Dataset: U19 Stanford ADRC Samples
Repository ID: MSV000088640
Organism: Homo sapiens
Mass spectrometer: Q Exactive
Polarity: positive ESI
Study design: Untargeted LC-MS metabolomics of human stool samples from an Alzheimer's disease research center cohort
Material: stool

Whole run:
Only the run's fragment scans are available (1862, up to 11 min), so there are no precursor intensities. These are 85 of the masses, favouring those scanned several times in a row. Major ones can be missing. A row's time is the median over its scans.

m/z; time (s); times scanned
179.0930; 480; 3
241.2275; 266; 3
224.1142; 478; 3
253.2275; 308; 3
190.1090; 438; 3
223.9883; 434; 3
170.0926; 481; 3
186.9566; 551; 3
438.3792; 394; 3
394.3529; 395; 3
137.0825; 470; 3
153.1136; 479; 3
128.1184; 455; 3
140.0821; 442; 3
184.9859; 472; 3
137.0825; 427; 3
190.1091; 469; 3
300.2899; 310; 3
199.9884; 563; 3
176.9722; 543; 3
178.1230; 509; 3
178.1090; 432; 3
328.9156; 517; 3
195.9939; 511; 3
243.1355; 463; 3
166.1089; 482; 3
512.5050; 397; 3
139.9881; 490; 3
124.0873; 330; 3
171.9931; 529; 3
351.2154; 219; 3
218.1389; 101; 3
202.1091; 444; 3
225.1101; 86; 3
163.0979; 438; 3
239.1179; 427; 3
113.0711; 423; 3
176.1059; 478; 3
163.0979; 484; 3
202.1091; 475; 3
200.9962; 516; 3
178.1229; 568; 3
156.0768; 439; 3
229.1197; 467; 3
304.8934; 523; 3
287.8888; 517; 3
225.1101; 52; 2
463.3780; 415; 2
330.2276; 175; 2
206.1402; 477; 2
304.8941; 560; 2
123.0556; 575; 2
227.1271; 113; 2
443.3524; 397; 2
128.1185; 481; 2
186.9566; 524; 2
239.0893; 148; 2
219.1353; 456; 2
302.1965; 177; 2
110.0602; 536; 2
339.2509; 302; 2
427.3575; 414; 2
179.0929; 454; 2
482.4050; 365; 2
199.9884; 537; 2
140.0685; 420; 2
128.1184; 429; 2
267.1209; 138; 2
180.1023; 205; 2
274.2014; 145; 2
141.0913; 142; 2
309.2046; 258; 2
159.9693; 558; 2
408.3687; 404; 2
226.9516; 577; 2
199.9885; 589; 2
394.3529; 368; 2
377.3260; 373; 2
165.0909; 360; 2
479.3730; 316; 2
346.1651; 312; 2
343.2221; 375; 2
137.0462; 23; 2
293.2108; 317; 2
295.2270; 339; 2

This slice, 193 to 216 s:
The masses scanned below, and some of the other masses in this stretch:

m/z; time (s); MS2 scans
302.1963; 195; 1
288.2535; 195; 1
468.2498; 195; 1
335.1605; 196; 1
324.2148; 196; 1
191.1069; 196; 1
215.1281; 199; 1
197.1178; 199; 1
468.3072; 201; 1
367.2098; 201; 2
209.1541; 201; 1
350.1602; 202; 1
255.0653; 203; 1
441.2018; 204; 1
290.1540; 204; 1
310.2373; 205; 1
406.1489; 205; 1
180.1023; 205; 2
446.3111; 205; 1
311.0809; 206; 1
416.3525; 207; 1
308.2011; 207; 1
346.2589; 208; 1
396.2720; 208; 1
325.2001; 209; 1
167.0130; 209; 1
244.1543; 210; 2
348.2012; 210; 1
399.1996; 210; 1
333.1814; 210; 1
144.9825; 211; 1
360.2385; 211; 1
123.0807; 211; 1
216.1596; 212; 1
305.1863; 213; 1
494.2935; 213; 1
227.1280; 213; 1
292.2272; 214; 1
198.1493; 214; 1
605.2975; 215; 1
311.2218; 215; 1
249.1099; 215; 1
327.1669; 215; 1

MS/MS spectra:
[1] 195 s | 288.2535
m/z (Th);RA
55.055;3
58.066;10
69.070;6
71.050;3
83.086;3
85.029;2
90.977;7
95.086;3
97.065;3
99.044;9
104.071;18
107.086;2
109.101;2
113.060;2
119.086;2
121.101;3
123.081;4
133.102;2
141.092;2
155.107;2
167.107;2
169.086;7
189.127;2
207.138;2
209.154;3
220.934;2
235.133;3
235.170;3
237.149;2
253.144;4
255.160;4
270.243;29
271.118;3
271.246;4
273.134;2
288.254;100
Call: Composition C16H34NO3+; not identified further.
Peak assignments:
55.055 C4H7+
58.066 C3H8N+
69.070 C5H9+
71.050 C4H7O+
83.086 C6H11+
85.029 C4H5O2+
95.086 C7H11+
97.065 C6H9O+
99.044 C5H7O2+
104.071 C4H10NO2+
107.086 C8H11+
109.101 C8H13+
113.060 C6H9O2+
119.086 C9H11+
121.101 C9H13+
123.081 C8H11O+
133.102 C10H13+
141.092 C8H13O2+
155.107 C9H15O2+
270.243 C16H32NO2+
288.254 precursor

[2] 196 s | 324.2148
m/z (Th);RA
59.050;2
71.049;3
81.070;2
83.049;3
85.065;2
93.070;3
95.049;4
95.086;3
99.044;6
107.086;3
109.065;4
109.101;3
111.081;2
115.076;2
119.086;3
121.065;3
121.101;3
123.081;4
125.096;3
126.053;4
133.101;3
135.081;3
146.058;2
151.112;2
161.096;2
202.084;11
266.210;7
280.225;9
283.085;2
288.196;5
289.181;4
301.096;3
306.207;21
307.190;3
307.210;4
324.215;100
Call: Mass differences fit CO2 to 280.225. Small ions: 125.096 C8H13O+, 123.081 C8H11O+, 121.101 C9H13+, 121.065 C8H9O+, 119.086 C9H11+, 115.076 C6H11O2+, 111.081 C7H11O+, 109.101 C8H13+, 109.065 C7H9O+, 107.086 C8H11+, 99.044 C5H7O2+, 95.086 C7H11+, 95.049 C6H7O+, 93.070 C7H9+, 85.065 C5H9O+, 83.049 C5H7O+, 81.070 C6H9+, 71.049 C4H7O+, 59.050 C3H7O+. No confident formula. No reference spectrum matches.

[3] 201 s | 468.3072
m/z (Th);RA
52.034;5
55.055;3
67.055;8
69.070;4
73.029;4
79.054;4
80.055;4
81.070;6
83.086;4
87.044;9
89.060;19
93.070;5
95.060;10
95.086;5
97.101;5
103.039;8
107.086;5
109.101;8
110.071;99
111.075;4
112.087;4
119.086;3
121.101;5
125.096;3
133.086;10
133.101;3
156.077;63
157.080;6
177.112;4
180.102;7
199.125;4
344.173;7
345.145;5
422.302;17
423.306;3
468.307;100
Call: Ion C24H42N3O6+, likely [M+H]+ of C24H41N3O6; structure open.
Peak assignments:
67.055 C5H7+
73.029 C3H5O2+
81.070 C6H9+
83.086 C6H11+
87.044 C4H7O2+
93.070 C7H9+
95.060 C5H7N2+
95.086 C7H11+
97.101 C7H13+
103.039 C4H7O3+
107.086 C8H11+
109.101 C8H13+
110.071 C5H8N3+
121.101 C9H13+
156.077 C6H10N3O2+
180.102 C10H14NO2+
422.302 C23H40N3O4+
468.307 precursor

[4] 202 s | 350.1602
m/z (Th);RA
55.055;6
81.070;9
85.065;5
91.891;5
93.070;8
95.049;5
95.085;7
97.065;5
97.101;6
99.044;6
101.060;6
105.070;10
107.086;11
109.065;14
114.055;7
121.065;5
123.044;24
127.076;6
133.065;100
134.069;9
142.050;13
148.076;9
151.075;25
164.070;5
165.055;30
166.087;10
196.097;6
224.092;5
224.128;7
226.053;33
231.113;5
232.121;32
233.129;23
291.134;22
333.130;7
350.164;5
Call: Ion C18H24NO6+, likely [M+NH4]+ of C18H20O6; structure open.
Peak assignments:
55.055 C4H7+
81.070 C6H9+
85.065 C5H9O+
93.070 C7H9+
95.049 C6H7O+
95.085 C7H11+
97.065 C6H9O+
97.101 C7H13+
99.044 C5H7O2+
101.060 C5H9O2+
105.070 C8H9+
107.086 C8H11+
109.065 C7H9O+
121.065 C8H9O+
123.044 C7H7O2+
127.076 C7H11O2+
133.065 C9H9O+
151.075 C9H11O2+
164.070 C9H10NO2+
165.055 C9H9O3+
166.087 C9H12NO2+
196.097 C10H14NO3+
224.092 C11H14NO4+
224.128 C12H18NO3+
350.164 precursor

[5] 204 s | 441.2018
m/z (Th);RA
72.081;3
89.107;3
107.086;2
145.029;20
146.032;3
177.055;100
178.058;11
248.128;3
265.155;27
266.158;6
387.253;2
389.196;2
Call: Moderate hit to Diferuloyl putrescine, COc1cc(C=CC(=O)NCCCCNC(=O)C=Cc2ccc(O)c(OC)c2)ccc1O; C24H28N2O6 as [M+H]+. The formula is firmer than the structure. Compound class: Benzenoids / Phenols.
Peak assignments:
145.029 C9H5O2+
177.055 C10H9O3+
248.128 C14H18NO3+
265.155 C14H21N2O3+

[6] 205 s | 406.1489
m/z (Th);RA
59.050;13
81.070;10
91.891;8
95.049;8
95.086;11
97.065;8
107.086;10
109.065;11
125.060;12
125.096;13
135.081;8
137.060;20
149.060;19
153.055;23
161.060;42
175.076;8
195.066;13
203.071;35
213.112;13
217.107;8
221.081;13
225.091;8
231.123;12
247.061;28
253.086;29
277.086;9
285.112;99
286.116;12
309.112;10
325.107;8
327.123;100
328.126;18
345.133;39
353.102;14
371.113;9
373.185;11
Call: Ion C20H24NO8+, likely [M+NH4]+ of C20H20O8; structure open.
Peak assignments:
59.050 C3H7O+
81.070 C6H9+
95.049 C6H7O+
95.086 C7H11+
97.065 C6H9O+
107.086 C8H11+
109.065 C7H9O+
125.060 C7H9O2+
125.096 C8H13O+
135.081 C9H11O+
137.060 C8H9O2+
149.060 C9H9O2+
153.055 C8H9O3+
161.060 C10H9O2+
175.076 C11H11O2+
195.066 C10H11O4+
203.071 C12H11O3+
213.112 C11H17O4+
217.107 C10H17O5+
221.081 C12H13O4+
225.091 C15H13O2+
231.123 C11H19O5+
247.061 C13H11O5+
253.086 C16H13O3+
277.086 C18H13O3+
285.112 C17H17O4+
309.112 C19H17O4+
325.107 C19H17O5+
327.123 C19H19O5+
345.133 C19H21O6+
353.102 C20H17O6+
371.113 C20H19O7+
Possible structures for C20H20O8 [M+NH4]+ (probability):
COc1cc(C2Oc3c(OC)cc(CCC(=O)O)cc3C2C(=O)O)ccc1O (in silico) 12%
COc1cc(C2OC(O)C3C(c4ccc(O)c(OC)c4)OC(=O)C23)ccc1O 4%
COc1cc(C2c3cc(O)c(OC)cc3C(CC(=O)O)C2C(=O)O)ccc1O 4%
other 80%

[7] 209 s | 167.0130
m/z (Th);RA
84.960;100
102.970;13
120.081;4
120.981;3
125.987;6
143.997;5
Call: Reads as inorganic or metal-containing ion.

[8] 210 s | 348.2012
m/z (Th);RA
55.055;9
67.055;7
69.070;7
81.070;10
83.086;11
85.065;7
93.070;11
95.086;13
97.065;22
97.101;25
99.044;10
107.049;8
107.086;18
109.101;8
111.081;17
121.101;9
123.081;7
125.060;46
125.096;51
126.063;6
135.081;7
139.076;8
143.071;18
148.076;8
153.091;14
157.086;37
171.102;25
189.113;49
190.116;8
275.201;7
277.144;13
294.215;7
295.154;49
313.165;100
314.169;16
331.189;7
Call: Best ion formula, uncertain: C16H30NO7+.
Peak assignments:
55.055 C4H7+
67.055 C5H7+
69.070 C5H9+
81.070 C6H9+
83.086 C6H11+
85.065 C5H9O+
93.070 C7H9+
95.086 C7H11+
97.065 C6H9O+
97.101 C7H13+
99.044 C5H7O2+
107.049 C7H7O+
107.086 C8H11+
109.101 C8H13+
111.081 C7H11O+
121.101 C9H13+
123.081 C8H11O+
125.060 C7H9O2+
125.096 C8H13O+
135.081 C9H11O+
139.076 C8H11O2+
143.071 C7H11O3+
153.091 C9H13O2+
157.086 C8H13O3+
171.102 C9H15O3+
189.113 C9H17O4+
277.144 C16H21O4+
295.154 C16H23O5+
313.165 C16H25O6+

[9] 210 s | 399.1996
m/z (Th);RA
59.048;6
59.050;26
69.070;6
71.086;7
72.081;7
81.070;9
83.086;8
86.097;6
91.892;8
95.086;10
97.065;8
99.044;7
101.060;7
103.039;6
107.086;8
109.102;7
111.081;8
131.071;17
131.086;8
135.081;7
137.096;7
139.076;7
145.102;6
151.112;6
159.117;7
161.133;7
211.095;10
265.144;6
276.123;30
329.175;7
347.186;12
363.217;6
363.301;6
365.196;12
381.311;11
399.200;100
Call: Small ions: 161.133 C12H17+, 159.117 C12H15+, 151.112 C10H15O+, 145.102 C11H13+, 139.076 C8H11O2+, 137.096 C9H13O+, 135.081 C9H11O+, 131.086 C10H11+, 131.071 C6H11O3+, 111.081 C7H11O+, 109.102 C8H13+, 107.086 C8H11+, 103.039 C4H7O3+, 101.060 C5H9O2+, 99.044 C5H7O2+, 97.065 C6H9O+, 95.086 C7H11+, 86.097 C5H12N+, 83.086 C6H11+, 81.070 C6H9+, 72.081 C4H10N+, 71.086 C5H11+, 69.070 C5H9+, 59.050 C3H7O+. Often a marker: 86.097 (leucine or isoleucine immonium); isomers are possible. No confident formula. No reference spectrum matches.

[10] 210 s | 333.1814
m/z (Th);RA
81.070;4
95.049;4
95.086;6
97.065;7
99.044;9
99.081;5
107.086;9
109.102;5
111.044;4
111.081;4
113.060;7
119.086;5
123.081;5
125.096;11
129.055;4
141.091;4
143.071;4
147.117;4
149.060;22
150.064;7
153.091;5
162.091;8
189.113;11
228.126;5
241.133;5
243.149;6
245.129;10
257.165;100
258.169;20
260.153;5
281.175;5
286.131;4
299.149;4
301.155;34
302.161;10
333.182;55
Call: Ion C18H25N2O4+, likely [M+H]+ of C18H24N2O4; structure open. A better scan would help confirm this.
Peak assignments:
81.070 C6H9+
95.086 C7H11+
97.065 C6H9O+
99.044 C5H7O2+
99.081 C6H11O+
107.086 C8H11+
109.102 C8H13+
111.044 C6H7O2+
113.060 C6H9O2+
119.086 C9H11+
123.081 C8H11O+
125.096 C8H13O+
129.055 C6H9O3+
147.117 C11H15+
149.060 C9H9O2+
153.091 C9H13O2+
162.091 C10H12NO+
189.113 C9H17O4+
241.133 C15H17N2O+
243.149 C15H19N2O+
245.129 C14H17N2O2+
257.165 C16H21N2O+
301.155 C17H21N2O3+
333.182 precursor

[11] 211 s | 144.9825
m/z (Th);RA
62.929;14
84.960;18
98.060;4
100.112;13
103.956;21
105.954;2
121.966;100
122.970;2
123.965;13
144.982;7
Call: Reads as inorganic or metal-containing ion.

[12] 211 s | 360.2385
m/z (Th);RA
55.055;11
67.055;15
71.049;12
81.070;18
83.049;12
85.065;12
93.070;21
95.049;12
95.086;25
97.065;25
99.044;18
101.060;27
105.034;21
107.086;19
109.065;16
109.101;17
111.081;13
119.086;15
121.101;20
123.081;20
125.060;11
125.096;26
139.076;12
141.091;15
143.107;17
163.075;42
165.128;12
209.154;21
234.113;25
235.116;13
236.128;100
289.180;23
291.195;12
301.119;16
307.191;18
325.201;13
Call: Ion C18H34NO6+, likely [M+NH4]+ of C18H30O6; structure open.
Peak assignments:
55.055 C4H7+
67.055 C5H7+
71.049 C4H7O+
81.070 C6H9+
83.049 C5H7O+
85.065 C5H9O+
93.070 C7H9+
95.049 C6H7O+
95.086 C7H11+
97.065 C6H9O+
99.044 C5H7O2+
101.060 C5H9O2+
105.034 C7H5O+
107.086 C8H11+
109.065 C7H9O+
109.101 C8H13+
111.081 C7H11O+
119.086 C9H11+
121.101 C9H13+
123.081 C8H11O+
125.060 C7H9O2+
125.096 C8H13O+
139.076 C8H11O2+
141.091 C8H13O2+
143.107 C8H15O2+
163.075 C10H11O2+
165.128 C11H17O+
209.154 C13H21O2+
289.180 C18H25O3+
307.191 C18H27O4+
325.201 C18H29O5+

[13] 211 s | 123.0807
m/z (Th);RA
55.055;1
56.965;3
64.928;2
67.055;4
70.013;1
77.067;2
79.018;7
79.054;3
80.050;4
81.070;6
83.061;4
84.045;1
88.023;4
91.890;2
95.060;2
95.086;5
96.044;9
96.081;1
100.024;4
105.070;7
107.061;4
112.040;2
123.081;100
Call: Composition C8H11O+; not identified further. May be an in-source fragment.

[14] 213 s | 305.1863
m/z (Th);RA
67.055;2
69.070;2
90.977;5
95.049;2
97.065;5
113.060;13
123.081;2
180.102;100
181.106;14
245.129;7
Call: Best ion formula, uncertain: C17H25N2O3+. This spectrum alone may not be enough to confirm it.
Peak assignments:
97.065 C6H9O+
113.060 C6H9O2+
180.102 C10H14NO2+
245.129 C14H17N2O2+

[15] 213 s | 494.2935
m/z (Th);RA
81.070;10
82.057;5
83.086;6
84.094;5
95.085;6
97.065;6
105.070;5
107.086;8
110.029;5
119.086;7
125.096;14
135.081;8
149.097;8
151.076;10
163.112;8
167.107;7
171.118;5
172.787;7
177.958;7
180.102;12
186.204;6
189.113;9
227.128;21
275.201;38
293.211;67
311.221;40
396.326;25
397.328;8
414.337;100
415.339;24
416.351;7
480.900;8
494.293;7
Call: Best ion formula, uncertain: C27H44NO5S+.
Peak assignments:
81.070 C6H9+
83.086 C6H11+
95.085 C7H11+
97.065 C6H9O+
105.070 C8H9+
107.086 C8H11+
119.086 C9H11+
125.096 C8H13O+
135.081 C9H11O+
149.097 C10H13O+
151.076 C9H11O2+
163.112 C11H15O+
167.107 C10H15O2+
171.118 C13H15+
180.102 C10H14NO2+
189.113 C9H17O4+
227.128 C12H19O4+
275.201 C18H27O2+
293.211 C18H29O3+
311.221 C18H31O4+
396.326 C27H42NO+
414.337 C27H44NO2+
494.293 precursor

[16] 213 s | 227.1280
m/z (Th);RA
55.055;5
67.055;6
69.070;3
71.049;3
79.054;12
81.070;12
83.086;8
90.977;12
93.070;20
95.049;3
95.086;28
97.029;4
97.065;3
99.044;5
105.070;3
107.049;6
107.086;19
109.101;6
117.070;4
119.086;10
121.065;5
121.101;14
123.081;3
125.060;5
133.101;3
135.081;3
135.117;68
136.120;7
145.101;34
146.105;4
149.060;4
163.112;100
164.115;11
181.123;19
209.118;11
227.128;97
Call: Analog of Dihydroactinidiolide (CC1(C)CCCC2(C)OC(=O)C=C12); mass difference +46.0055, +CH2O2. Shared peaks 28, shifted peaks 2. So [M+H]+ of C12H18O4. The scaffold is a hypothesis.
Peak assignments:
55.055 C4H7+
67.055 C5H7+
69.070 C5H9+
79.054 C6H7+
81.070 C6H9+
93.070 C7H9+
95.049 C6H7O+
95.086 C7H11+
97.065 C6H9O+
99.044 C5H7O2+
105.070 C8H9+
107.049 C7H7O+
107.086 C8H11+
109.101 C8H13+
117.070 C9H9+
119.086 C9H11+
121.065 C8H9O+
121.101 C9H13+
123.081 C8H11O+
125.060 C7H9O2+
135.117 C10H15+
145.101 C11H13+
149.060 C9H9O2+
163.112 C11H15O+
181.123 C11H17O2+
209.118 C12H17O3+
227.128 precursor

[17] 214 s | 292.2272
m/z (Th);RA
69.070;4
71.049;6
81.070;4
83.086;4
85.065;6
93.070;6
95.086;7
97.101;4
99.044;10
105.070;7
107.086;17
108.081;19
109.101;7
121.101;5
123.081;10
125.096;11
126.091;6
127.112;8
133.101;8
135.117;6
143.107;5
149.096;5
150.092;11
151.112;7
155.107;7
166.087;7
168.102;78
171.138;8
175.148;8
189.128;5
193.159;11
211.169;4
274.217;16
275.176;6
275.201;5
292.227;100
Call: Composition C18H30NO2+; not identified further.
Peak assignments:
69.070 C5H9+
71.049 C4H7O+
81.070 C6H9+
83.086 C6H11+
85.065 C5H9O+
93.070 C7H9+
95.086 C7H11+
97.101 C7H13+
99.044 C5H7O2+
105.070 C8H9+
107.086 C8H11+
108.081 C7H10N+
109.101 C8H13+
121.101 C9H13+
123.081 C8H11O+
125.096 C8H13O+
126.091 C7H12NO+
127.112 C8H15O+
133.101 C10H13+
135.117 C10H15+
143.107 C8H15O2+
149.096 C10H13O+
150.092 C9H12NO+
151.112 C10H15O+
155.107 C9H15O2+
166.087 C9H12NO2+
168.102 C9H14NO2+
171.138 C10H19O2+
175.148 C13H19+
189.128 C13H17O+
193.159 C13H21O+
211.169 C13H23O2+
274.217 C18H28NO+
275.201 C18H27O2+
292.227 precursor

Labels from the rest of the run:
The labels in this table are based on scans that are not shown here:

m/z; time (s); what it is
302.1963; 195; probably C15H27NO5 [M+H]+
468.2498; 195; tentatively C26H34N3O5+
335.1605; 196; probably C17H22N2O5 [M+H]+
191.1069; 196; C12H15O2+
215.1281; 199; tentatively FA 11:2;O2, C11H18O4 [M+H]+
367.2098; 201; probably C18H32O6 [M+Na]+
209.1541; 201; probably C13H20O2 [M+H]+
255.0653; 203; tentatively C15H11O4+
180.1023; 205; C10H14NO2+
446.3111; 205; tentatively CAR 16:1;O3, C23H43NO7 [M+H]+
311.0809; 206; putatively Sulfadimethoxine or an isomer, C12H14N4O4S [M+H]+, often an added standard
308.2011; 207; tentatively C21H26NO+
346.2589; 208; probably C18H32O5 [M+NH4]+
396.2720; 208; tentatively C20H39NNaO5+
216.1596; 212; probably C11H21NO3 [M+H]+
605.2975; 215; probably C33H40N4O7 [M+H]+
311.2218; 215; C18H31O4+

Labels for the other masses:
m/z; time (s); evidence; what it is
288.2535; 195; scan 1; C16H34NO3+
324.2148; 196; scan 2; unassigned
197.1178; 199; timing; probably [M+H-H2O]+ of the molecule that gives 215.1281 (tentatively FA 11:2;O2)
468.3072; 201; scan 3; probably C24H41N3O6 [M+H]+
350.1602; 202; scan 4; probably C18H20O6 [M+NH4]+
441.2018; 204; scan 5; tentatively Diferuloyl putrescine or an isomer, C24H28N2O6 [M+H]+
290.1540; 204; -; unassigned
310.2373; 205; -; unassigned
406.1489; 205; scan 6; probably C20H20O8 [M+NH4]+
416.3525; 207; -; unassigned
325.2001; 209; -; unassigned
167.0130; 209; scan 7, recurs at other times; probably an inorganic or metal-containing ion (perhaps background, or a peak's tail)
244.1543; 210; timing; probably [M+NH4]+ of the molecule that gives 227.1280 (C12H18O4)
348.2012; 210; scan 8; tentatively C16H30NO7+
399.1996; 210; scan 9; unassigned
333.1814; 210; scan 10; probably C18H24N2O4 [M+H]+
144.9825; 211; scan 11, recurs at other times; probably an inorganic or metal-containing ion (perhaps background, or a peak's tail)
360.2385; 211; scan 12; probably C18H30O6 [M+NH4]+
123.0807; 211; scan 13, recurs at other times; probably C8H11O+ (perhaps background, or a peak's tail)
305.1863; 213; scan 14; tentatively C17H25N2O3+
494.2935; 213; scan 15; tentatively C27H44NO5S+
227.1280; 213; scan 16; probably C12H18O4 [M+H]+
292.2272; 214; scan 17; C18H30NO2+
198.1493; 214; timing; probably [M+H-H2O]+ of the molecule that gives 216.1596 (C11H21NO3)
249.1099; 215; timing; probably [M+Na]+ of the molecule that gives 227.1280 (C12H18O4)
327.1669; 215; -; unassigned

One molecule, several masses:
- At 199 s, 2 masses probably come from one molecule, tentatively FA 11:2;O2 (C11H18O4): 215.1281 [M+H]+ and 197.1178 [M+H-H2O]+.
- At 212 s, 2 masses probably come from one molecule, C11H21NO3: 216.1596 [M+H]+ and 198.1493 [M+H-H2O]+.
- At 213 s, 3 masses probably come from one molecule, C12H18O4: 227.1280 [M+H]+, 249.1099 [M+Na]+ and 244.1543 [M+NH4]+.